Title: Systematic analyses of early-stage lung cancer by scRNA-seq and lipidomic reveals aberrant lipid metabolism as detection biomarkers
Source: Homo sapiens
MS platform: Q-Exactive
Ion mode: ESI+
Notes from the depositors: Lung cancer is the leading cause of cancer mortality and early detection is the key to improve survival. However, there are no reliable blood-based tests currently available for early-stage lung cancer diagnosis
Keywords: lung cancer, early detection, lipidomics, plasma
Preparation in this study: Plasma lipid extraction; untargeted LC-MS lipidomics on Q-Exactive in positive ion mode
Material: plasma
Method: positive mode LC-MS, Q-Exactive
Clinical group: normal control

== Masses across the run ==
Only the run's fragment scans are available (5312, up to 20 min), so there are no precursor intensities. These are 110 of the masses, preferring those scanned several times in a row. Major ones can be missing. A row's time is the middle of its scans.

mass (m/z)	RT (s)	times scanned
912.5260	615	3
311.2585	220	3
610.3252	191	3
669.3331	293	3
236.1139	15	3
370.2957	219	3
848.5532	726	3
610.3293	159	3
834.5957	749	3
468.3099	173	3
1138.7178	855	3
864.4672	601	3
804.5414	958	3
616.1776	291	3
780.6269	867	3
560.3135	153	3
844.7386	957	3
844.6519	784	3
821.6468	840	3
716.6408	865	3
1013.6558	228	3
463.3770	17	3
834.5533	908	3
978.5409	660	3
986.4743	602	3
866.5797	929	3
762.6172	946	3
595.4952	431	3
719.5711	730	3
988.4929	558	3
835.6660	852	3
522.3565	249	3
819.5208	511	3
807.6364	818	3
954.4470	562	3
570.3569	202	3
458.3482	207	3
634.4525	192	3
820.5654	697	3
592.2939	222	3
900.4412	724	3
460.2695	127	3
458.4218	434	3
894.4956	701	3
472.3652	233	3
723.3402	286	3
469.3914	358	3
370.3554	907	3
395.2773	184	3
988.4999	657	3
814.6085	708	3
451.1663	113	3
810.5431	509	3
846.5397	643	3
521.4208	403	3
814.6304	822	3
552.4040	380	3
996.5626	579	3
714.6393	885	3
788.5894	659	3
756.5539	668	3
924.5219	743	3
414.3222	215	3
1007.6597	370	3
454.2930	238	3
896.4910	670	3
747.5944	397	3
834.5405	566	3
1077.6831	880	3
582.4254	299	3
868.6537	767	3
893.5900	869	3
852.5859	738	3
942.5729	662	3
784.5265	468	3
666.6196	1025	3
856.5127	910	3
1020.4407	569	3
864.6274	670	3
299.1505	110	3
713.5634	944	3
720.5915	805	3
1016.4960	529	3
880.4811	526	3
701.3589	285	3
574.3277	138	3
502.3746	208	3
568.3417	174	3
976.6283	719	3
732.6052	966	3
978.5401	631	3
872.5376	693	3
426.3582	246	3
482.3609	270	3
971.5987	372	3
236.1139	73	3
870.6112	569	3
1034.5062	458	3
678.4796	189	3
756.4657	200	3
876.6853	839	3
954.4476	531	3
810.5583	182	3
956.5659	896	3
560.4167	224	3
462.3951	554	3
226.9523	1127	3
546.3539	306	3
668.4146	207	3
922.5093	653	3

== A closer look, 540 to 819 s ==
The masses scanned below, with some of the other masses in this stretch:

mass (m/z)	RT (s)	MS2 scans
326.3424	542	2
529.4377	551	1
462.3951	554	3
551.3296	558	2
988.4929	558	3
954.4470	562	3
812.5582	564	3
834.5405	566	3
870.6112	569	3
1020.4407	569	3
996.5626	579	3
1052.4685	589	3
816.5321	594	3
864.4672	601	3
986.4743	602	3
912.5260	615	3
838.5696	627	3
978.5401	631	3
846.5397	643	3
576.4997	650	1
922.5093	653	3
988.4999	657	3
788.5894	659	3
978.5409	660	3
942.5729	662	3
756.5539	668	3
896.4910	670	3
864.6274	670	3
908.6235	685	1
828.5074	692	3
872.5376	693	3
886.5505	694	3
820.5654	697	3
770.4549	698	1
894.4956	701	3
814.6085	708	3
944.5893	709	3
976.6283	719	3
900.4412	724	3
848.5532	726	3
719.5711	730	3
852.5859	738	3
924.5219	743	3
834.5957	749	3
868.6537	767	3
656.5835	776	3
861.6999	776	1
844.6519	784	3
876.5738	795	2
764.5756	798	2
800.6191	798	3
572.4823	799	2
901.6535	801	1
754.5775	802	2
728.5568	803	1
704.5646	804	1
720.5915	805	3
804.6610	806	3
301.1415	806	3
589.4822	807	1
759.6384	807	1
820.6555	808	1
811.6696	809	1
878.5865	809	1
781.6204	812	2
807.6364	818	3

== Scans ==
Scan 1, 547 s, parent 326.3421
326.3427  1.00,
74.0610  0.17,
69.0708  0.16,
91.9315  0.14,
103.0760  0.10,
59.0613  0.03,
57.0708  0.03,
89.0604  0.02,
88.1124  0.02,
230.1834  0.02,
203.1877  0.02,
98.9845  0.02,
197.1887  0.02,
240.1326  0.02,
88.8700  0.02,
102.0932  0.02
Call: Ion C21H44NO+, likely [M+H]+ of C21H43NO; structure open.
Chance of each structure for C21H43NO [M+H]+: 0.07 N-octadecylpropanamide, CCCCCCCCCCCCCCCCCCNC(=O)CC; 0.05 2-[[(Z)-nonadec-10-enyl]amino]ethanol, CCCCCCCCC=CCCCCCCCCCNCCO; 0.03 henicosanamide, CCCCCCCCCCCCCCCCCCCCC(N)=O; 0.85 something else
Peak formulas, by exact mass: m/z 326.3427 C21H44NO+ (precursor); m/z 102.0932 C5H12NO+; m/z 88.1124 C5H14N+; m/z 74.0610 C3H8NO+; m/z 69.0708 C5H9+; m/z 57.0708 C4H9+

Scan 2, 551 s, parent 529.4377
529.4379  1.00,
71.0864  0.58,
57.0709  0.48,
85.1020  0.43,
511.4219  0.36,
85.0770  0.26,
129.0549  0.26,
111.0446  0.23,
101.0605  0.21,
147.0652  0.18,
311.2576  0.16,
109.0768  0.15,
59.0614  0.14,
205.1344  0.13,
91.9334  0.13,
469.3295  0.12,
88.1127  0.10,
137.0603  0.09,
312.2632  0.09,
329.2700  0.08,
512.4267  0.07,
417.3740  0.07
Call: Fragments with one fitting formula: 109.0768 C6H9N2+, 88.1127 C5H14N+, 85.1020 C6H13+, 85.0770 C4H9N2+, 71.0864 C5H11+, 59.0614 C2H7N2+, 57.0709 C4H9+. Ranked ion formulas (unconfirmed): C33H57N2O3+, score 0.39. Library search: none.

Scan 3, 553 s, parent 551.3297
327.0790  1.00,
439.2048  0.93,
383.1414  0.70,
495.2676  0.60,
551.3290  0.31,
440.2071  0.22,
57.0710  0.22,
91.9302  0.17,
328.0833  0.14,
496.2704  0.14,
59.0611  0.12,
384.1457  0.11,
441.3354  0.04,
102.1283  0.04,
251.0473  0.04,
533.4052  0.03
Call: [M+H]+ of C34H47O4P; best candidate, uncertain: bis(2,4-ditert-butylphenyl) phenyl phosphate, CC(C)(C)c1ccc(OP(=O)(Oc2ccccc2)Oc2ccc(C(C)(C)C)cc2C(C)(C)C)c(C(C)(C)C)c1.
Chance of each structure for C34H47O4P [M+H]+: 0.68 bis(2,4-ditert-butylphenyl) phenyl phosphate, CC(C)(C)c1ccc(OP(=O)(Oc2ccccc2)Oc2ccc(C(C)(C)C)cc2C(C)(C)C)c(C(C)(C)C)c1; 0.32 something else
Peak formulas, by exact mass: m/z 551.3290 C34H48O4P+ (precursor); m/z 495.2676 C30H40O4P+ (loss of C4H8); m/z 439.2048 C26H32O4P+; m/z 383.1414 C22H24O4P+; m/z 327.0790 C18H16O4P+; m/z 57.0710 C4H9+

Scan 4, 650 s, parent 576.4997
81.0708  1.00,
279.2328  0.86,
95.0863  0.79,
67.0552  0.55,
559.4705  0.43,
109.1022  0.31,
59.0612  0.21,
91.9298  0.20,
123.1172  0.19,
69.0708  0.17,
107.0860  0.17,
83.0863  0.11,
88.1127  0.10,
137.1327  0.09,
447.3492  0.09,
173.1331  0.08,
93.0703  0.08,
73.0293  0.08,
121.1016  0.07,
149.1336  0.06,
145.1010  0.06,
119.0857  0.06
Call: Best ion formula, uncertain: C36H66NO4+.
Peak formulas, by exact mass: m/z 447.3492 C28H47O4+; m/z 279.2328 C18H31O2+; m/z 173.1331 C13H17+; m/z 149.1336 C11H17+; m/z 137.1327 C10H17+; m/z 123.1172 C9H15+; m/z 121.1016 C9H13+; m/z 119.0857 C9H11+; m/z 109.1022 C8H13+; m/z 107.0860 C8H11+; m/z 95.0863 C7H11+; m/z 93.0703 C7H9+; m/z 83.0863 C6H11+; m/z 81.0708 C6H9+; m/z 73.0293 C3H5O2+; m/z 69.0708 C5H9+; m/z 67.0552 C5H7+

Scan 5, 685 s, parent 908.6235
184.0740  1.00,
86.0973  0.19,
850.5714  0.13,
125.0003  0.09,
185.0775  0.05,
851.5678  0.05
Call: A weak lead: PC 46:11, C54H86NO8P, [M+H]+.
Peak formulas, by exact mass: m/z 851.5678 C51H80O8P+ (loss of C3H7N); m/z 125.0003 C2H6O4P+; m/z 86.0973 C5H12N+

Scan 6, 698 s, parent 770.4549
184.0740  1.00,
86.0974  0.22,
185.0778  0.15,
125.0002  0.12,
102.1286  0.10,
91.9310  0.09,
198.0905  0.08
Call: Fragments with one fitting formula: 102.1286 C6H16N+, 86.0974 C5H12N+. No formula scored well. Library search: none.

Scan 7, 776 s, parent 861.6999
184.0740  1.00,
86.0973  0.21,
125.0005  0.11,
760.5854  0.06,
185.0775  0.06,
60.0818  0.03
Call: Ion C48H98N2O8P+, likely [M+NH4]+ of C48H94NO8P; structure open.
Peak formulas, by exact mass: m/z 760.5854 C42H83NO8P+; m/z 125.0005 C2H6O4P+; m/z 86.0973 C5H12N+

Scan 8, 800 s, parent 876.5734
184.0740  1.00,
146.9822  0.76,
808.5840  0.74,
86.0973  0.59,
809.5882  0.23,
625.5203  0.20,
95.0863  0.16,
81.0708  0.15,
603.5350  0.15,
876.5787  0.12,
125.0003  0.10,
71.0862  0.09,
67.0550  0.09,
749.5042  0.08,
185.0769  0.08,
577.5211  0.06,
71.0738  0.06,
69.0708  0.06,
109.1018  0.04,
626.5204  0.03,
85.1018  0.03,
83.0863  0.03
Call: Fragments with one fitting formula: 95.0863 C7H11+, 86.0973 C5H12N+, 81.0708 C6H9+, 71.0862 C5H11+, 69.0708 C5H9+, 67.0550 C5H7+. No formula scored well. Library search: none.

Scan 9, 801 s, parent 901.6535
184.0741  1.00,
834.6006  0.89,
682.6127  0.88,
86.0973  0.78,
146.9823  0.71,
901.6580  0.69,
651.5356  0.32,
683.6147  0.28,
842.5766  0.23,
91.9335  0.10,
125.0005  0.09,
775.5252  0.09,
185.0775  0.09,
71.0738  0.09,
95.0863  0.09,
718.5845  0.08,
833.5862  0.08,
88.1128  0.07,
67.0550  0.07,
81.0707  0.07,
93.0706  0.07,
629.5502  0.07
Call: Fragments with one fitting formula: 95.0863 C7H11+, 93.0706 C7H9+, 88.1128 C5H14N+, 86.0973 C5H12N+, 81.0707 C6H9+, 67.0550 C5H7+. No formula scored well. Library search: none.

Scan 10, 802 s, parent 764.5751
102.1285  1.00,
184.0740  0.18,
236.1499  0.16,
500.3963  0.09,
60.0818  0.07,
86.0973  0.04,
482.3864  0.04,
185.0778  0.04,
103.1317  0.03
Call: Fragments with one fitting formula: 102.1285 C6H16N+, 60.0818 C3H10N+. No formula scored well. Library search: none.

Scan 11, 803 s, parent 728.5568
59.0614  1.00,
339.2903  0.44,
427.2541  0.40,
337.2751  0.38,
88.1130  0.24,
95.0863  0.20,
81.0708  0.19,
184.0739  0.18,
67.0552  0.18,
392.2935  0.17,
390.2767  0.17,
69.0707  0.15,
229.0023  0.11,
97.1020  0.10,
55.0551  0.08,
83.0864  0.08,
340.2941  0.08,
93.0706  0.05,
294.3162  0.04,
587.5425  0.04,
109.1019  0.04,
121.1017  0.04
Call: Ion formula C41H79NO7P+; adduct and structure open. Class: Glycerophospholipids.
Peak formulas, by exact mass: m/z 587.5425 C39H71O3+; m/z 427.2541 C22H38NO5P+•; m/z 392.2935 C20H43NO4P+; m/z 390.2767 C24H38O4+•; m/z 339.2903 C21H39O3+; m/z 337.2751 C21H37O3+; m/z 294.3162 C20H40N+; m/z 121.1017 C9H13+; m/z 109.1019 C8H13+; m/z 97.1020 C7H13+; m/z 95.0863 C7H11+; m/z 93.0706 C7H9+; m/z 88.1130 C5H14N+; m/z 83.0864 C6H11+; m/z 81.0708 C6H9+; m/z 69.0707 C5H9+; m/z 67.0552 C5H7+; m/z 55.0551 C4H7+

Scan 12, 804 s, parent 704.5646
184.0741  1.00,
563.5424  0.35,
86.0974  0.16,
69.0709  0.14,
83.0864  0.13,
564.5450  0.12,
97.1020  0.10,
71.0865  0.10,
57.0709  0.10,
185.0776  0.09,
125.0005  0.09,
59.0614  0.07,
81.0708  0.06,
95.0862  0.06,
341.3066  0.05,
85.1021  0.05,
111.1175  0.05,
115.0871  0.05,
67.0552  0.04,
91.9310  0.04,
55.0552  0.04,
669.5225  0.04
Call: Best ion formula, uncertain: C39H79NO7P+. Class: Glycerophospholipids.
Peak formulas, by exact mass: m/z 563.5424 C37H71O3+; m/z 341.3066 C21H41O3+; m/z 125.0005 C2H6O4P+; m/z 111.1175 C8H15+; m/z 97.1020 C7H13+; m/z 95.0862 C7H11+; m/z 86.0974 C5H12N+; m/z 85.1021 C6H13+; m/z 83.0864 C6H11+; m/z 81.0708 C6H9+; m/z 71.0865 C5H11+; m/z 69.0709 C5H9+; m/z 67.0552 C5H7+; m/z 57.0709 C4H9+

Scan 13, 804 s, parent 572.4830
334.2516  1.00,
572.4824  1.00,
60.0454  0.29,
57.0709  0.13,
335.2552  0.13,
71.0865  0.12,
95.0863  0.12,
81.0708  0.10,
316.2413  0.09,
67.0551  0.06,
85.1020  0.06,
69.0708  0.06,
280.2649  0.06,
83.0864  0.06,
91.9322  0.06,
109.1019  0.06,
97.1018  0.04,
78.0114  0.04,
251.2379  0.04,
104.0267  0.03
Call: Fragments with one fitting formula: 109.1019 C8H13+, 95.0863 C7H11+, 85.1020 C6H13+, 83.0864 C6H11+, 81.0708 C6H9+, 71.0865 C5H11+, 69.0708 C5H9+, 67.0551 C5H7+, 60.0454 C2H6NO+, 57.0709 C4H9+. No formula scored well. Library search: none.

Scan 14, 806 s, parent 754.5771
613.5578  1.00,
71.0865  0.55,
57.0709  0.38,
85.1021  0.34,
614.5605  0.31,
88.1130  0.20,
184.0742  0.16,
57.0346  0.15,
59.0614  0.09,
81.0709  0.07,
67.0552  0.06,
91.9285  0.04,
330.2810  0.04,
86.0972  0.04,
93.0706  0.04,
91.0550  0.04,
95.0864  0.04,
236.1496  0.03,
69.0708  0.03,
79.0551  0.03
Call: Best ion formula, uncertain: C43H81NO7P+. Class: Glycerophospholipids.
Peak formulas, by exact mass: m/z 613.5578 C41H73O3+; m/z 330.2810 C22H36NO+; m/z 93.0706 C7H9+; m/z 88.1130 C5H14N+; m/z 86.0972 C5H12N+; m/z 85.1021 C6H13+; m/z 81.0709 C6H9+; m/z 71.0865 C5H11+; m/z 67.0552 C5H7+; m/z 57.0709 C4H9+; m/z 57.0346 C3H5O+

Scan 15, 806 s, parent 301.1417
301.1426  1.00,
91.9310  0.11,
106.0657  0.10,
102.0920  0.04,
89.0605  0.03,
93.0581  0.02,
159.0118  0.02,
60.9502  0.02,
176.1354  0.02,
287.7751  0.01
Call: Fragments with one fitting formula: 106.0657 C7H8N+, 89.0605 C4H9O2+. Possible markers: 89.0605 (polyethylene glycol unit). No formula scored well. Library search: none.

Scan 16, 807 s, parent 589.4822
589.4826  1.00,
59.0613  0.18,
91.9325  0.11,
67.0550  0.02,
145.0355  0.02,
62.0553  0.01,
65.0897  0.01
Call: Ion formula C35H66NaO5+; adduct and structure open. Another ion of the same compound would help confirm this.

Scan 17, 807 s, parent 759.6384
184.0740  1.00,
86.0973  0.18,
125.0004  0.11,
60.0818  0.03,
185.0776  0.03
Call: Level 3: SM 38:1;O2 | C43H87N2O6P | [M+H]+.
Peak formulas, by exact mass: m/z 125.0004 C2H6O4P+; m/z 86.0973 C5H12N+

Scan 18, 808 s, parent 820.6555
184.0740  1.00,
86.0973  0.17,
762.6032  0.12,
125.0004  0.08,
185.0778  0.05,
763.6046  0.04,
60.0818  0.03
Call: Best ion formula, uncertain: C47H92NNaO6P+. Another ion of the same compound would help confirm this.
Peak formulas, by exact mass: m/z 86.0973 C5H12N+

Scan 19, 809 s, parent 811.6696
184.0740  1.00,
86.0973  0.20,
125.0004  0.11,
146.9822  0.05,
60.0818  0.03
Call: Probably SM 42:3;O2, C47H91N2O6P, as [M+H]+.
Peak formulas, by exact mass: m/z 125.0004 C2H6O4P+; m/z 86.0973 C5H12N+

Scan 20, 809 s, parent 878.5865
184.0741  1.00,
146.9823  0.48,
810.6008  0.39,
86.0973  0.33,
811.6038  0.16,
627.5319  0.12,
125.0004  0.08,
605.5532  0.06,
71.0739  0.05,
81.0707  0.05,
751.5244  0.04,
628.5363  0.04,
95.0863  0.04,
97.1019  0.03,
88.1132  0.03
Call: Best ion formula, uncertain: C47H86NNaO10P+. Another ion of the same compound would help confirm this.
Peak formulas, by exact mass: m/z 146.9823 C2H5NaO4P+; m/z 86.0973 C5H12N+; m/z 81.0707 C6H9+

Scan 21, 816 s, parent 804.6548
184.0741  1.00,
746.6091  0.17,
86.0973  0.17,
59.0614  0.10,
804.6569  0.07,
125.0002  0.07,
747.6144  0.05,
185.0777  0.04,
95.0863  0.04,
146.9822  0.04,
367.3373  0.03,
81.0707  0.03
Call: A weak lead: PC 37:0, C45H90NO8P, [M+H]+. This scan alone may not settle the call.
Peak formulas, by exact mass: m/z 804.6569 C45H91NO8P+ (precursor); m/z 746.6091 C42H85NO7P+ (loss of C3H6O); m/z 125.0002 C2H6O4P+; m/z 95.0863 C7H11+; m/z 86.0973 C5H12N+

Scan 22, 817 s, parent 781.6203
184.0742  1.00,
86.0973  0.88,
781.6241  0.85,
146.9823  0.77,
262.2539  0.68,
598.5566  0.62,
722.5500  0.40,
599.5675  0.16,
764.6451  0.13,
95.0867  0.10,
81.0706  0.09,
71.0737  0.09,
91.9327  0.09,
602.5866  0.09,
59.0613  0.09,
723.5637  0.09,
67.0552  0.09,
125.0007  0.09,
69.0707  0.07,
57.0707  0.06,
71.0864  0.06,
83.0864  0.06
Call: Elutes with scan 17, and together they fit one molecule, C43H87N2O6P, as [M+H]+ there and [M+Na]+ here. The ion is then C43H87N2NaO6P+.
Peak formulas, by exact mass: m/z 781.6241 C43H87N2NaO6P+ (precursor); m/z 722.5500 C40H78NNaO6P+ (loss of C3H9N); m/z 146.9823 C2H5NaO4P+; m/z 95.0867 C7H11+; m/z 86.0973 C5H12N+; m/z 83.0864 C6H11+; m/z 81.0706 C6H9+; m/z 71.0864 C5H11+; m/z 69.0707 C5H9+; m/z 67.0552 C5H7+; m/z 59.0613 C2H7N2+; m/z 57.0707 C4H9+

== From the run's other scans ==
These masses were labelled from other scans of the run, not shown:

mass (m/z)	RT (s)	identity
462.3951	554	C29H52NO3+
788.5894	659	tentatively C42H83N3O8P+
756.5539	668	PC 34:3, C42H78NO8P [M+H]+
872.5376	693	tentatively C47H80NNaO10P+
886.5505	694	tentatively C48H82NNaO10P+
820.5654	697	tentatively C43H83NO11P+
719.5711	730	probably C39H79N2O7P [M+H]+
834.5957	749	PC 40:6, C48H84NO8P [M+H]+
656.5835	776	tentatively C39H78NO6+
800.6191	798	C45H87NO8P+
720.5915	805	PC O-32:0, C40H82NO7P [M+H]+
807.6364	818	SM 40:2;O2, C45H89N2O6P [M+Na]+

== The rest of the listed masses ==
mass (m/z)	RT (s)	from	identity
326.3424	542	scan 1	probably C21H43NO [M+H]+
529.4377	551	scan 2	unknown
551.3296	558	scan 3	tentatively bis(2,4-ditert-butylphenyl) phenyl phosphate, C34H47O4P [M+H]+, usually a lab contaminant
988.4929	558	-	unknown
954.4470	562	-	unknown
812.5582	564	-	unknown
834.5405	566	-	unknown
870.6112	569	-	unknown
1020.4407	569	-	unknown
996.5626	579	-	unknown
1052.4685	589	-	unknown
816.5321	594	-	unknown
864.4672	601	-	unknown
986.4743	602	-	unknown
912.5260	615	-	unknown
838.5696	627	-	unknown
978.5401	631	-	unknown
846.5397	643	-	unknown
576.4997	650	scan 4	tentatively C36H66NO4+
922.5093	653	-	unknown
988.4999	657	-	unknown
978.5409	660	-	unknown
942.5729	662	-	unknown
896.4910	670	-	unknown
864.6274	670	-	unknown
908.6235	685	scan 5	tentatively PC 46:11, C54H86NO8P [M+H]+
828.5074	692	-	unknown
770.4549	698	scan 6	unknown
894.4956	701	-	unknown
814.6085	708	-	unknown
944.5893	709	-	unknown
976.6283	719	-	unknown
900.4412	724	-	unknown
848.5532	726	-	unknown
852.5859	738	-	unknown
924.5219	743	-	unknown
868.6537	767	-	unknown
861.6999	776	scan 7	probably C48H94NO8P [M+NH4]+
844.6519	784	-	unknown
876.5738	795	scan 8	unknown
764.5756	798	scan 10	unknown
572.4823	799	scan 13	unknown
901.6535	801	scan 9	unknown
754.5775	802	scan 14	tentatively C43H81NO7P+
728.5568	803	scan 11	C41H79NO7P+
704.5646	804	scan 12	tentatively C39H79NO7P+
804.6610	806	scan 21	tentatively PC 37:0, C45H90NO8P [M+H]+
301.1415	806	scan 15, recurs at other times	unknown (perhaps background, or a peak's tail)
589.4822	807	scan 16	probably C35H66NaO5+
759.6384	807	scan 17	SM 38:1;O2, C43H87N2O6P [M+H]+
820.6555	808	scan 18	tentatively C47H92NNaO6P+
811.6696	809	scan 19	likely SM 42:3;O2, C47H91N2O6P [M+H]+
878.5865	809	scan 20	tentatively C47H86NNaO10P+
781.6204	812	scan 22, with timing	probably [M+Na]+ of the molecule that gives 759.6384 (SM 38:1;O2)

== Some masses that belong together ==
- At 807 s, 2 masses probably come from one molecule, SM 38:1;O2 (C43H87N2O6P): 759.6384 [M+H]+ and 781.6204 [M+Na]+.